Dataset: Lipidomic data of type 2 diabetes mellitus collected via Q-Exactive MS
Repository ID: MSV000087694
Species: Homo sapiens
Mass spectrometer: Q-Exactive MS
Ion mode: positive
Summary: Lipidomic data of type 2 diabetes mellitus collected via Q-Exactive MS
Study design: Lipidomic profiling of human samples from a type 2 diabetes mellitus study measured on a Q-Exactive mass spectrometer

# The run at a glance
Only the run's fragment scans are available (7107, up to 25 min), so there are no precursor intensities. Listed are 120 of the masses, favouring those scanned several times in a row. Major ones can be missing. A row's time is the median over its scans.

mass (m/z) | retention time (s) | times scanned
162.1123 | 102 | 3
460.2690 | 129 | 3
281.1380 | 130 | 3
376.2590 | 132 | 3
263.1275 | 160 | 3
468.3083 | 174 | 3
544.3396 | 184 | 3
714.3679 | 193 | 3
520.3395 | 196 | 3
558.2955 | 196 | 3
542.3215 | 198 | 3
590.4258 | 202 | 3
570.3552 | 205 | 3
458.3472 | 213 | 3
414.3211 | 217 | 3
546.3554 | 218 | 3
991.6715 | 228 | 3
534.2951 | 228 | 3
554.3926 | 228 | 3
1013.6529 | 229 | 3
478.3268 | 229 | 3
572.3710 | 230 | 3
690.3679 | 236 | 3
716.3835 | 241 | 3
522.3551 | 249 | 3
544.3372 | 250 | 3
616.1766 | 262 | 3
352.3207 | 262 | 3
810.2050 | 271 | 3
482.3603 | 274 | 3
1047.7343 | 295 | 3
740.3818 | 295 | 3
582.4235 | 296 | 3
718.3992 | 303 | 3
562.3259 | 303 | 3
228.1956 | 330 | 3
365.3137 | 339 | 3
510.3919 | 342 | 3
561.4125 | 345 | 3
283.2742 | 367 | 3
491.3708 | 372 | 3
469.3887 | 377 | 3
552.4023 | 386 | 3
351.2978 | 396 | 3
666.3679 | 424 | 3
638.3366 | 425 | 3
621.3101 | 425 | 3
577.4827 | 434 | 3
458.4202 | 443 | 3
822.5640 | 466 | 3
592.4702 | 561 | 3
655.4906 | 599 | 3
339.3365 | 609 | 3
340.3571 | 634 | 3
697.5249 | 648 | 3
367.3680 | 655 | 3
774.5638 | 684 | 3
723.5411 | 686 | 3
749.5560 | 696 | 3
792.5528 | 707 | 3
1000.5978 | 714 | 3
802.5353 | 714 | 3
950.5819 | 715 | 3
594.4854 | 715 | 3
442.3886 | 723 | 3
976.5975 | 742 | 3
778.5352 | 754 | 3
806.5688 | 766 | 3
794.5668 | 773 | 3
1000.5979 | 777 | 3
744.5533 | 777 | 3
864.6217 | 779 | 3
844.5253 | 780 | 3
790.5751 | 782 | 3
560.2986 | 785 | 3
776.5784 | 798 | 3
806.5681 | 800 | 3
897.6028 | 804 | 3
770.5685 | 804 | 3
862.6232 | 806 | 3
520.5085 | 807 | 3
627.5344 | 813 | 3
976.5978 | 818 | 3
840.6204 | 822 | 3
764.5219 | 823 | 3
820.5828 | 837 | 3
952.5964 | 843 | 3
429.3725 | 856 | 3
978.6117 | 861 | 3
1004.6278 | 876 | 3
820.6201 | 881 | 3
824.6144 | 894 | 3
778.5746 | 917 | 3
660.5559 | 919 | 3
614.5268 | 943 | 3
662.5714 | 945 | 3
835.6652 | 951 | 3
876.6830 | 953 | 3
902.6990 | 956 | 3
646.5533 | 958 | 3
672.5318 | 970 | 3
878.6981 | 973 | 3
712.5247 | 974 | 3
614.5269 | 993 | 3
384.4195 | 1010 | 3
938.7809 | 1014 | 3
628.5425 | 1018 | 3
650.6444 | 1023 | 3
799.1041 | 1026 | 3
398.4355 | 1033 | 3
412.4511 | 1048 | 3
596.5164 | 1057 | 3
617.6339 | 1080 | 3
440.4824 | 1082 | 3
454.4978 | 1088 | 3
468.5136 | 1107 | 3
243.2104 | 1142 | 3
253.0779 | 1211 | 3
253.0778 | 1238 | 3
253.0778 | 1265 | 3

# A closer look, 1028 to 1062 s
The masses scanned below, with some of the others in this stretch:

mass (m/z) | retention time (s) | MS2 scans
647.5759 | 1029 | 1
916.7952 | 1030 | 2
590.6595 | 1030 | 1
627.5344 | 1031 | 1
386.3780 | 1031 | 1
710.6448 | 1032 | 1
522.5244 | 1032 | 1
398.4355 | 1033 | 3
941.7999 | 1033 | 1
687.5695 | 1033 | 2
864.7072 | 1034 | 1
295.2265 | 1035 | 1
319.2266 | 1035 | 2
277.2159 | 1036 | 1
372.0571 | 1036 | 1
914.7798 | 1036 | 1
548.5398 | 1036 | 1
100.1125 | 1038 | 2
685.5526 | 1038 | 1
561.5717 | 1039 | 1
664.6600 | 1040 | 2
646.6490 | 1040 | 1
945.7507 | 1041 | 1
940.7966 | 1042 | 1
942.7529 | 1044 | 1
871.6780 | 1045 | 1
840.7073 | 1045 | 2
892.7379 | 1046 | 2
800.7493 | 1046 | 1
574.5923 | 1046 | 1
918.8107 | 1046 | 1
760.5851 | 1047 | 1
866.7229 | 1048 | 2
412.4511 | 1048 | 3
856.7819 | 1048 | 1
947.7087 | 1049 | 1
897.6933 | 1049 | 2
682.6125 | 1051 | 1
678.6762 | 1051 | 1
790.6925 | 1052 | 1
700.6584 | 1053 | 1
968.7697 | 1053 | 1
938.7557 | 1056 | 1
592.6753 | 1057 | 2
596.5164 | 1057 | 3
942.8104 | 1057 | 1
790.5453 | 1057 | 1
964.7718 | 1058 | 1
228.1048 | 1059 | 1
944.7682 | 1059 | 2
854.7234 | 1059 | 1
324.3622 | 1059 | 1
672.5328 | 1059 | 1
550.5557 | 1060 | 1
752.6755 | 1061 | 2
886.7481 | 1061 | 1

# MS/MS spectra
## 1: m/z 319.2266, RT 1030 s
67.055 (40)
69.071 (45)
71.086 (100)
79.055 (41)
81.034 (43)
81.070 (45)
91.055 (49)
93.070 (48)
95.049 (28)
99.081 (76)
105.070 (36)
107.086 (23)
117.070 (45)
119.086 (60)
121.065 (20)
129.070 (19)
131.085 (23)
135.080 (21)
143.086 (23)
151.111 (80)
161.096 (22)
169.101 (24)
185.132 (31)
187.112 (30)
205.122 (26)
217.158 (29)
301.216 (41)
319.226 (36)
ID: The ion is C20H31O3+. Estimated probability 1.00.
Fragment ions: 67.055 C5H7+; 69.071 C5H9+; 71.086 C5H11+; 79.055 C6H7+; 81.034 C5H5O+; 81.070 C6H9+; 91.055 C7H7+; 93.070 C7H9+; 95.049 C6H7O+; 99.081 C6H11O+; 105.070 C8H9+; 107.086 C8H11+; 117.070 C9H9+; 119.086 C9H11+; 121.065 C8H9O+; 129.070 C10H9+; 131.085 C10H11+; 135.080 C9H11O+; 143.086 C11H11+; 151.111 C10H15O+; 161.096 C11H13O+; 169.101 C13H13+; 185.132 C14H17+; 187.112 C13H15O+; 205.122 C13H17O2+; 217.158 C15H21O+; 319.226 C20H31O3+ precursor

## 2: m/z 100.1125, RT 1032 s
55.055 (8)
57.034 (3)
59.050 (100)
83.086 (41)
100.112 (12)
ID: The ion is C6H14N+. Much of the strong signal is not assigned to this ion.

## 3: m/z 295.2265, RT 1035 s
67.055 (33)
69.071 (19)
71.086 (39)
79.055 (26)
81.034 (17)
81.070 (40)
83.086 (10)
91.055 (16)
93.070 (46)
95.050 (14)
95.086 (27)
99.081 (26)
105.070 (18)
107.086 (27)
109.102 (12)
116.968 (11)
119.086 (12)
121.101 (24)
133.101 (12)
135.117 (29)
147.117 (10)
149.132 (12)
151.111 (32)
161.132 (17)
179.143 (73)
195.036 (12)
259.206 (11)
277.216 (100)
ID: The ion is C18H31O3+. Estimated probability 1.00.
Fragment ions: 67.055 C5H7+; 69.071 C5H9+; 71.086 C5H11+; 79.055 C6H7+; 81.034 C5H5O+; 81.070 C6H9+; 83.086 C6H11+; 91.055 C7H7+; 93.070 C7H9+; 95.050 C6H7O+; 95.086 C7H11+; 99.081 C6H11O+; 105.070 C8H9+; 107.086 C8H11+; 109.102 C8H13+; 119.086 C9H11+; 121.101 C9H13+; 133.101 C10H13+; 135.117 C10H15+; 147.117 C11H15+; 149.132 C11H17+; 151.111 C10H15O+; 161.132 C12H17+; 179.143 C12H19O+; 259.206 C18H27O+ (2 H2O lost)

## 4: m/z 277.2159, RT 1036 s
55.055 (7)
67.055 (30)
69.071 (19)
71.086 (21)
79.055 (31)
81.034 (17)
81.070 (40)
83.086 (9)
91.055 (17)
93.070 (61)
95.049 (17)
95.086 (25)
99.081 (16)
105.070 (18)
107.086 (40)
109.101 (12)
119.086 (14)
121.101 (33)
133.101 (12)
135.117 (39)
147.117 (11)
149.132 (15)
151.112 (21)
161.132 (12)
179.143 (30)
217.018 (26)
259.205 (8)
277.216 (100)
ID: The ion is C18H29O2+. Estimated probability 1.00.
Fragment ions: 55.055 C4H7+; 67.055 C5H7+; 69.071 C5H9+; 71.086 C5H11+; 79.055 C6H7+; 81.034 C5H5O+; 81.070 C6H9+; 83.086 C6H11+; 91.055 C7H7+; 93.070 C7H9+; 95.049 C6H7O+; 95.086 C7H11+; 99.081 C6H11O+; 105.070 C8H9+; 107.086 C8H11+; 109.101 C8H13+; 119.086 C9H11+; 121.101 C9H13+; 133.101 C10H13+; 135.117 C10H15+; 147.117 C11H15+; 149.132 C11H17+; 151.112 C10H15O+; 161.132 C12H17+; 179.143 C12H19O+ (C6H10O lost); 259.205 C18H27O+ (H2O lost); 277.216 C18H29O2+ precursor

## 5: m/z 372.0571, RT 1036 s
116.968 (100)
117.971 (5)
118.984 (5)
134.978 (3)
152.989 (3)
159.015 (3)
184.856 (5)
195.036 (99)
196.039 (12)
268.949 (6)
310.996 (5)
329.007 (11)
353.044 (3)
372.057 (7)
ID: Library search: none. Tentative formulas, best first: C16H16FKN3O2S+ 0.59. Top candidate: [M+K]+ of C16H16FN3O2S.

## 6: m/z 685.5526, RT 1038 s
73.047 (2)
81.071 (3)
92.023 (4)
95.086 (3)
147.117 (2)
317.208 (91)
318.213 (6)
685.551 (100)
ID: Ion formula probably C45H74NaO3+.

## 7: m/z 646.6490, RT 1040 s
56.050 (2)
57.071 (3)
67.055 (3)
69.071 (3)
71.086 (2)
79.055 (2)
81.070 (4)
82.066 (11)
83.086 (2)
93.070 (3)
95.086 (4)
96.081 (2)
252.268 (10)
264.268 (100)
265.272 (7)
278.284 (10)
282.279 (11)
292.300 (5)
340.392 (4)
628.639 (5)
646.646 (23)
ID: [M+H-H2O]+ of Cer 18:1;O2/25:0, C43H85NO3 (rule-based lipid annotation).
Fragment ions: 82.066 C5H8N+; 628.639 C43H82NO+ (H2O lost); 646.646 C43H84NO2+ precursor

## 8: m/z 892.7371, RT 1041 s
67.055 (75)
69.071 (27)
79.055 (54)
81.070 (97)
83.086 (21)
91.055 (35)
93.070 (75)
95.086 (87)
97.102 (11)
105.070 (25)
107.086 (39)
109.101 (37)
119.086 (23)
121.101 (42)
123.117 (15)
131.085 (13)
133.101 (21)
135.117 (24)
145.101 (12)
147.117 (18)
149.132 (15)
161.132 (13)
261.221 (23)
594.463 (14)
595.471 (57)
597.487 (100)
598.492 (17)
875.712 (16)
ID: triacylglycerol; TG 54:8; C57H94O6; [M+NH4]+. Sum composition; the individual chains are not resolved.
Fragment ions: 67.055 C5H7+; 69.071 C5H9+; 79.055 C6H7+; 81.070 C6H9+; 83.086 C6H11+; 91.055 C7H7+; 93.070 C7H9+; 95.086 C7H11+; 97.102 C7H13+; 105.070 C8H9+; 107.086 C8H11+; 109.101 C8H13+; 119.086 C9H11+; 121.101 C9H13+; 123.117 C9H15+; 131.085 C10H11+; 133.101 C10H13+; 135.117 C10H15+; 145.101 C11H13+; 147.117 C11H15+; 149.132 C11H17+; 161.132 C12H17+; 261.221 C18H29O+; 875.712 C57H95O6+ (NH3 lost)

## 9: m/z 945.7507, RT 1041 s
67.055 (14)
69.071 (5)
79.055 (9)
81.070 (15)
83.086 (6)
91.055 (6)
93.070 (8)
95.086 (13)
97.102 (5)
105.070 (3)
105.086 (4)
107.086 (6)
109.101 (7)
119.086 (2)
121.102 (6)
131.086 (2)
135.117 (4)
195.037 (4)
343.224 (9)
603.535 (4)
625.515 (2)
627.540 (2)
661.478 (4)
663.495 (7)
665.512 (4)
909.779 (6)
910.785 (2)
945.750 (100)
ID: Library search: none. No confident formula. Losses from the precursor: HCl to 909.779. Low-mass fragments fit 135.117 C10H15+, 131.086 C10H11+, 121.102 C9H13+, 119.086 C9H11+, 109.101 C8H13+, 107.086 C8H11+, 105.070 C8H9+, 97.102 C7H13+, 95.086 C7H11+, 93.070 C7H9+, 91.055 C7H7+, 83.086 C6H11+, 81.070 C6H9+, 79.055 C6H7+, 69.071 C5H9+. Commonly read as 91.055 (benzyl or tropylium), though other structures fit.

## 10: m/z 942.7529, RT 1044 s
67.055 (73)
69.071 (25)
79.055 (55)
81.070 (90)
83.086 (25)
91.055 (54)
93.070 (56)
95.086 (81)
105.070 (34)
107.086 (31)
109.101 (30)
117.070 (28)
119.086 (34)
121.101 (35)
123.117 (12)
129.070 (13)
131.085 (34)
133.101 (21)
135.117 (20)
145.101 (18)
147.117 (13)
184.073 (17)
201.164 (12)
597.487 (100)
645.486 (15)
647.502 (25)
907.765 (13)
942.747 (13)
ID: Lipid: TG 58:11 (C61H96O6, [M+NH4]+).
Fragment ions: 67.055 C5H7+; 69.071 C5H9+; 79.055 C6H7+; 81.070 C6H9+; 83.086 C6H11+; 91.055 C7H7+; 93.070 C7H9+; 95.086 C7H11+; 105.070 C8H9+; 107.086 C8H11+; 109.101 C8H13+; 117.070 C9H9+; 119.086 C9H11+; 121.101 C9H13+; 123.117 C9H15+; 129.070 C10H9+; 131.085 C10H11+; 133.101 C10H13+; 135.117 C10H15+; 145.101 C11H13+; 147.117 C11H15+; 201.164 C15H21+; 942.747 C61H100NO6+ precursor

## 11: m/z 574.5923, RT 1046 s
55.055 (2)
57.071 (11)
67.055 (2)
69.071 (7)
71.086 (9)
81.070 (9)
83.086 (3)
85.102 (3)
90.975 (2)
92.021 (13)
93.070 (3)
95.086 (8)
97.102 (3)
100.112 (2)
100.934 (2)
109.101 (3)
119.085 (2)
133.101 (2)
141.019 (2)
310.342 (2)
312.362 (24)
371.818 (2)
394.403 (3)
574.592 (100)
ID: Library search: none. No confident formula. Low-mass fragments fit 141.019 C6H5O4+, 133.101 C10H13+, 119.085 C9H11+, 109.101 C8H13+, 100.112 C6H14N+, 97.102 C7H13+, 95.086 C7H11+, 93.070 C7H9+, 85.102 C6H13+, 83.086 C6H11+, 81.070 C6H9+, 71.086 C5H11+, 69.071 C5H9+, 67.055 C5H7+, 55.055 C4H7+.

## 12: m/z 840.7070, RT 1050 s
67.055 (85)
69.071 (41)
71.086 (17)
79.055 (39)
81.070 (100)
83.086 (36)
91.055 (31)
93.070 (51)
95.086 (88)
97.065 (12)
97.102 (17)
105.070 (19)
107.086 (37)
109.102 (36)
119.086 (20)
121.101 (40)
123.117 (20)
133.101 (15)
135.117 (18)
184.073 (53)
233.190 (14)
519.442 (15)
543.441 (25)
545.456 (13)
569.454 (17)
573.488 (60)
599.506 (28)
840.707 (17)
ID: Formula only (level 4): ion C53H94NO6+; adduct uncertain.
Fragment ions: 67.055 C5H7+; 69.071 C5H9+; 71.086 C5H11+; 79.055 C6H7+; 81.070 C6H9+; 83.086 C6H11+; 91.055 C7H7+; 93.070 C7H9+; 95.086 C7H11+; 97.065 C6H9O+; 97.102 C7H13+; 105.070 C8H9+; 107.086 C8H11+; 109.102 C8H13+; 119.086 C9H11+; 121.101 C9H13+; 123.117 C9H15+; 133.101 C10H13+; 135.117 C10H15+; 233.190 C16H25O+; 519.442 C33H59O4+; 543.441 C35H59O4+; 573.488 C37H65O4+; 599.506 C39H67O4+; 840.707 C53H94NO6+ precursor

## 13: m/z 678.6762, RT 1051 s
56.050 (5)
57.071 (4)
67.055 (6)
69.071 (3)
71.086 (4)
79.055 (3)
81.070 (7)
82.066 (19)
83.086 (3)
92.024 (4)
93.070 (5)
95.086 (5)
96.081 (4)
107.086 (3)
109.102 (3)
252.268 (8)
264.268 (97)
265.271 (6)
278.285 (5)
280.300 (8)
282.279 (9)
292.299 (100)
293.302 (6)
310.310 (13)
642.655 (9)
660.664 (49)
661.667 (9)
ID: Lipid: Cer 44:1;O2 (C44H87NO3, [M+H]+). Only the total of carbons and double bonds is known.
Fragment ions: 56.050 C3H6N+; 67.055 C5H7+; 71.086 C5H11+; 81.070 C6H9+; 82.066 C5H8N+; 93.070 C7H9+; 95.086 C7H11+; 96.081 C6H10N+; 278.285 C19H36N+; 280.300 C19H38N+; 282.279 C18H36NO+; 642.655 C44H84NO+ (2 H2O lost)

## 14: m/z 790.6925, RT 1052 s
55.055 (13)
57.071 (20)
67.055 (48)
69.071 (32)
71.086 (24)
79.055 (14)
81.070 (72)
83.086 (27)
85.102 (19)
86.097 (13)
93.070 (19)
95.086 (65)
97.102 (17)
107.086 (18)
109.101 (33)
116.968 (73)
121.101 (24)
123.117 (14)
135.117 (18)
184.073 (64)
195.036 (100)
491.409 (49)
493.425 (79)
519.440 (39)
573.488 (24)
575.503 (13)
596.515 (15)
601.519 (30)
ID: Formula only (level 4): ion C49H92NO6+; adduct uncertain.
Fragment ions: 55.055 C4H7+; 57.071 C4H9+; 67.055 C5H7+; 69.071 C5H9+; 71.086 C5H11+; 79.055 C6H7+; 81.070 C6H9+; 83.086 C6H11+; 85.102 C6H13+; 86.097 C5H12N+; 93.070 C7H9+; 95.086 C7H11+; 97.102 C7H13+; 107.086 C8H11+; 109.101 C8H13+; 121.101 C9H13+; 123.117 C9H15+; 135.117 C10H15+; 491.409 C31H55O4+; 493.425 C31H57O4+; 573.488 C37H65O4+; 575.503 C37H67O4+; 601.519 C39H69O4+

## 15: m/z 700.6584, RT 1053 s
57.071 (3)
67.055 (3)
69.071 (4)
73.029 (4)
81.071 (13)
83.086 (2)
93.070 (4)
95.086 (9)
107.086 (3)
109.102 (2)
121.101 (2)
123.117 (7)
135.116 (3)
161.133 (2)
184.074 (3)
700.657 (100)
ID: Comes out with scan 13, and together they fit one molecule, C44H87NO3, as [M+H]+ there and [M+Na]+ here. A weak lead: Cer 44:1;O2, C44H87NO3, [M+Na]+. This ion alone may not settle the call. Estimated probability 0.56.
Fragment ions: 57.071 C4H9+; 67.055 C5H7+; 69.071 C5H9+; 73.029 C3H5O2+; 81.071 C6H9+; 83.086 C6H11+; 93.070 C7H9+; 95.086 C7H11+; 107.086 C8H11+; 109.102 C8H13+; 121.101 C9H13+; 123.117 C9H15+; 135.116 C10H15+; 161.133 C12H17+; 700.657 C44H87NNaO3+ precursor

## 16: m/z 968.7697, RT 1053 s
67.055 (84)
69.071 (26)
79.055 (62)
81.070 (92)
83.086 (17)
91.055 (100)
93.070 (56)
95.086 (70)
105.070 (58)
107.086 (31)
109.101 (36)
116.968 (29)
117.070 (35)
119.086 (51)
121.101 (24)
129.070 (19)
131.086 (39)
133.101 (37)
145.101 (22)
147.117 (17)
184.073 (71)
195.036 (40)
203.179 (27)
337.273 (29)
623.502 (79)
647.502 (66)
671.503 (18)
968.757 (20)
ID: Level 4: C63H102NO6+.
Fragment ions: 67.055 C5H7+; 69.071 C5H9+; 79.055 C6H7+; 81.070 C6H9+; 83.086 C6H11+; 91.055 C7H7+; 93.070 C7H9+; 95.086 C7H11+; 105.070 C8H9+; 107.086 C8H11+; 109.101 C8H13+; 117.070 C9H9+; 119.086 C9H11+; 121.101 C9H13+; 129.070 C10H9+; 131.086 C10H11+; 133.101 C10H13+; 145.101 C11H13+; 147.117 C11H15+; 203.179 C15H23+

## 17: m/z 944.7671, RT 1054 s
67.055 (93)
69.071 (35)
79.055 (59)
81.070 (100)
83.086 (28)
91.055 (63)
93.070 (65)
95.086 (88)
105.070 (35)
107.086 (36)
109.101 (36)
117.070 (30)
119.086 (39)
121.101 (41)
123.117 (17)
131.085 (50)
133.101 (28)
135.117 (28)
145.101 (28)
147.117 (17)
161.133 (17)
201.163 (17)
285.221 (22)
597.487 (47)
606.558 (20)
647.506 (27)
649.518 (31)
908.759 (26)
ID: [M+NH4]+ of TG 58:10, C61H98O6 (rule-based lipid annotation). Only the total of carbons and double bonds is known.
Fragment ions: 67.055 C5H7+; 69.071 C5H9+; 79.055 C6H7+; 81.070 C6H9+; 83.086 C6H11+; 91.055 C7H7+; 93.070 C7H9+; 95.086 C7H11+; 105.070 C8H9+; 107.086 C8H11+; 109.101 C8H13+; 117.070 C9H9+; 119.086 C9H11+; 121.101 C9H13+; 123.117 C9H15+; 131.085 C10H11+; 133.101 C10H13+; 135.117 C10H15+; 145.101 C11H13+; 147.117 C11H15+; 161.133 C12H17+; 647.506 C43H67O4+

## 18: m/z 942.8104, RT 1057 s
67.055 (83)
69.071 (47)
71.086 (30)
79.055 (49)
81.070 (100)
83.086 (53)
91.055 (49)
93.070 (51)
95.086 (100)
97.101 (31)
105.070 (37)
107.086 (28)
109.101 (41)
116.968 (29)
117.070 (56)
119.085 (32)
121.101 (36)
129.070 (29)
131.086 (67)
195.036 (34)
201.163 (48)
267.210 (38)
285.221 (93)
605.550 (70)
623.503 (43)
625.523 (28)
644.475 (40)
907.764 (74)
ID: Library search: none. No confident formula. Low-mass fragments fit 131.086 C10H11+, 129.070 C10H9+, 121.101 C9H13+, 119.085 C9H11+, 117.070 C9H9+, 109.101 C8H13+, 107.086 C8H11+, 105.070 C8H9+, 97.101 C7H13+, 95.086 C7H11+, 93.070 C7H9+, 91.055 C7H7+, 83.086 C6H11+, 81.070 C6H9+, 79.055 C6H7+, 71.086 C5H11+, 69.071 C5H9+, 67.055 C5H7+. Commonly read as 91.055 (benzyl or tropylium), though other structures fit.

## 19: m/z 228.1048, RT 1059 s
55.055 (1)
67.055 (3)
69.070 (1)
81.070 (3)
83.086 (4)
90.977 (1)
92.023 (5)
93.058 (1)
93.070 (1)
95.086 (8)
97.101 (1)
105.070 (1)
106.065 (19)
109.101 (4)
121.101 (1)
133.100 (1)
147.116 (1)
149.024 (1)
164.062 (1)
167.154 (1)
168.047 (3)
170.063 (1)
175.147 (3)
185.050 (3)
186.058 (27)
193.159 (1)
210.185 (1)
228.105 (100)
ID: Ion formula probably C11H18NO2S+. The call may need more than this one scan. Estimated probability 0.75.
Fragment ions: 67.055 C5H7+; 81.070 C6H9+; 83.086 C6H11+; 95.086 C7H11+; 97.101 C7H13+; 106.065 C7H8N+; 109.101 C8H13+; 185.050 C8H11NO2S+•; 186.058 C8H12NO2S+ (C3H6 lost); 228.105 C11H18NO2S+ precursor

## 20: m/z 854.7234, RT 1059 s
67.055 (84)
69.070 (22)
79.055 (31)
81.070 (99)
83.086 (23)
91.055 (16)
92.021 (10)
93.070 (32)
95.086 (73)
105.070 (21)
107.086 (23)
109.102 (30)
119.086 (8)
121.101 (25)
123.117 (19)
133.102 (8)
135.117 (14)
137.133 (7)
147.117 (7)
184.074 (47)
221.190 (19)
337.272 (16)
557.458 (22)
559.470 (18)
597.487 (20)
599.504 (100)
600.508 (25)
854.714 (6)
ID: Level 3: TG 51:6 | C54H92O6 | [M+NH4]+. Sum composition; the individual chains are not resolved.
Fragment ions: 67.055 C5H7+; 69.070 C5H9+; 79.055 C6H7+; 81.070 C6H9+; 83.086 C6H11+; 91.055 C7H7+; 93.070 C7H9+; 95.086 C7H11+; 105.070 C8H9+; 107.086 C8H11+; 109.102 C8H13+; 119.086 C9H11+; 121.101 C9H13+; 123.117 C9H15+; 133.102 C10H13+; 135.117 C10H15+; 137.133 C10H17+; 147.117 C11H15+; 221.190 C15H25O+; 557.458 C36H61O4+; 599.504 C39H67O4+

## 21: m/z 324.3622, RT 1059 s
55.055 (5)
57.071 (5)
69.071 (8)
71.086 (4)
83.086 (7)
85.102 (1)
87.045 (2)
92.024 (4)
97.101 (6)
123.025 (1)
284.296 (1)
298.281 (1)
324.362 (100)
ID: The ion is C22H46N+. Estimated probability 1.00.
Fragment ions: 55.055 C4H7+; 57.071 C4H9+; 69.071 C5H9+; 71.086 C5H11+; 83.086 C6H11+; 85.102 C6H13+; 97.101 C7H13+; 324.362 C22H46N+ precursor

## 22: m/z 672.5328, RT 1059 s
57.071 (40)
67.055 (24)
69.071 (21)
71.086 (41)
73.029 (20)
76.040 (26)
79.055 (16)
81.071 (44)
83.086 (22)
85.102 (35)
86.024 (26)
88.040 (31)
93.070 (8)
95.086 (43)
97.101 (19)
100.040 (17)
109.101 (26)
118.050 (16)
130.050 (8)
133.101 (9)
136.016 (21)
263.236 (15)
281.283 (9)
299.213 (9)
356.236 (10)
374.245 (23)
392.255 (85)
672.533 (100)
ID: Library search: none. No confident formula. Low-mass fragments fit 133.101 C10H13+, 118.050 C4H8NO3+, 109.101 C8H13+, 100.040 C4H6NO2+, 97.101 C7H13+, 95.086 C7H11+, 93.070 C7H9+, 88.040 C3H6NO2+, 86.024 C3H4NO2+, 85.102 C6H13+, 83.086 C6H11+, 81.071 C6H9+, 79.055 C6H7+, 76.040 C2H6NO2+, 73.029 C3H5O2+, 71.086 C5H11+, 69.071 C5H9+, 67.055 C5H7+.

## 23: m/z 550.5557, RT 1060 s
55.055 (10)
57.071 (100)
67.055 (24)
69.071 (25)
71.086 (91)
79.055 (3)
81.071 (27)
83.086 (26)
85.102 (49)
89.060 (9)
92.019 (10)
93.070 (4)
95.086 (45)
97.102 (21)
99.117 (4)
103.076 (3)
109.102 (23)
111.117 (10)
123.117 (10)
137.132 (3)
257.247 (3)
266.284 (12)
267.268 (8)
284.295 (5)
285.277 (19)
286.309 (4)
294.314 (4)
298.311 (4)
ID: The ion is C36H72NO2+. Estimated probability 0.94.
Fragment ions: 55.055 C4H7+; 57.071 C4H9+; 67.055 C5H7+; 69.071 C5H9+; 71.086 C5H11+; 81.071 C6H9+; 83.086 C6H11+; 85.102 C6H13+; 93.070 C7H9+; 95.086 C7H11+; 97.102 C7H13+; 99.117 C7H15+; 109.102 C8H13+; 111.117 C8H15+; 123.117 C9H15+; 284.295 C18H38NO+

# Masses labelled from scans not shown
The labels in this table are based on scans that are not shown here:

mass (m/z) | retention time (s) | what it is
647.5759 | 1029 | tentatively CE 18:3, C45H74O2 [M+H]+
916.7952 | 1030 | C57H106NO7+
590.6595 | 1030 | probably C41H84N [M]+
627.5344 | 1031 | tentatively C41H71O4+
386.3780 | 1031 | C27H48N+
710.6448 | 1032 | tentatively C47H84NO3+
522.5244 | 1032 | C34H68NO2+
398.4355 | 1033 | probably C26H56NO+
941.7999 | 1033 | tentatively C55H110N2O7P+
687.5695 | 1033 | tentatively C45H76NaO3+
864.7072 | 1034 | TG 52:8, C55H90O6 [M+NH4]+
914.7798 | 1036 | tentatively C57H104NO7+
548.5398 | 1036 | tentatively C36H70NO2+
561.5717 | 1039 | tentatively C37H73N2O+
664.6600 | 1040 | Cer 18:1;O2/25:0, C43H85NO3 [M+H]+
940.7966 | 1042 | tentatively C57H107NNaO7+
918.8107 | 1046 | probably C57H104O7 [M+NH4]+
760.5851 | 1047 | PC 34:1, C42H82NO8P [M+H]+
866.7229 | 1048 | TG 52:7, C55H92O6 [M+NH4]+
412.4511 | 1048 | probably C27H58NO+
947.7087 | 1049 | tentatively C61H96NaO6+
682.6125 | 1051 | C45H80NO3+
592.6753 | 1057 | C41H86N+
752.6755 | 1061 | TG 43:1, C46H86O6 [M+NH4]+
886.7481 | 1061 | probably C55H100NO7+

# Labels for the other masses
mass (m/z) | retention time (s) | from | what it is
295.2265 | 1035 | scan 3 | C18H31O3+
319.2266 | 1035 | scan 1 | C20H31O3+
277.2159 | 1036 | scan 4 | C18H29O2+
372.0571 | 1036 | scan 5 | unlabelled
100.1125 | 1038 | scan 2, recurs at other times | probably C6H14N+ (the spectrum may be mixed) (perhaps background, or a peak's tail)
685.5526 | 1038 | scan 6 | tentatively C45H74NaO3+
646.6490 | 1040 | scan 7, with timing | probably [M+H-H2O]+ of the molecule that gives 664.6600 (Cer 18:1;O2/25:0)
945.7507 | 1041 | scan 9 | unlabelled
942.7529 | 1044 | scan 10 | TG 58:11, C61H96O6 [M+NH4]+
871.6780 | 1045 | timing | probably [M+Na]+ of the molecule that gives 866.7229 (TG 52:7)
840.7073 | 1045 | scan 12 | C53H94NO6+
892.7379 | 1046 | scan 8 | TG 54:8, C57H94O6 [M+NH4]+
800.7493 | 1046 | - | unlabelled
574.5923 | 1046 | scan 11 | unlabelled
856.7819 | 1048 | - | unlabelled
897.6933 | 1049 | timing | probably [M+Na]+ of the molecule that gives 892.7379 (TG 54:8)
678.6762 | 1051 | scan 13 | Cer 44:1;O2, C44H87NO3 [M+H]+
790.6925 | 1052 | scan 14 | C49H92NO6+
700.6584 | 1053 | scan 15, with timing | probably [M+Na]+ of the molecule that gives 678.6762 (Cer 44:1;O2)
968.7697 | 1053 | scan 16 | C63H102NO6+
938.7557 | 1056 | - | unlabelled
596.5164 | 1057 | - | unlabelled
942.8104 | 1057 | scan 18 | unlabelled
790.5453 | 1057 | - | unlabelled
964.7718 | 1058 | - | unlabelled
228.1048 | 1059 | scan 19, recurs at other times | tentatively C11H18NO2S+ (perhaps background, or a peak's tail)
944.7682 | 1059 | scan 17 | TG 58:10, C61H98O6 [M+NH4]+
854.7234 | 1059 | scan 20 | TG 51:6, C54H92O6 [M+NH4]+
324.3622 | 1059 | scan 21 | C22H46N+
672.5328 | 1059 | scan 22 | unlabelled
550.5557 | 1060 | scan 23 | C36H72NO2+

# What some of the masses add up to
- At 1040 s, 2 masses probably come from one molecule, Cer 18:1;O2/25:0 (C43H85NO3): 664.6600 [M+H]+ and 646.6490 [M+H-H2O]+.
- At 1046 s, 2 masses probably come from one molecule, TG 54:8 (C57H94O6): 892.7379 [M+NH4]+ and 897.6933 [M+Na]+.
- At 1048 s, 2 masses probably come from one molecule, TG 52:7 (C55H92O6): 866.7229 [M+NH4]+ and 871.6780 [M+Na]+.
- At 1051 s, 2 masses probably come from one molecule, Cer 44:1;O2 (C44H87NO3): 678.6762 [M+H]+ and 700.6584 [M+Na]+.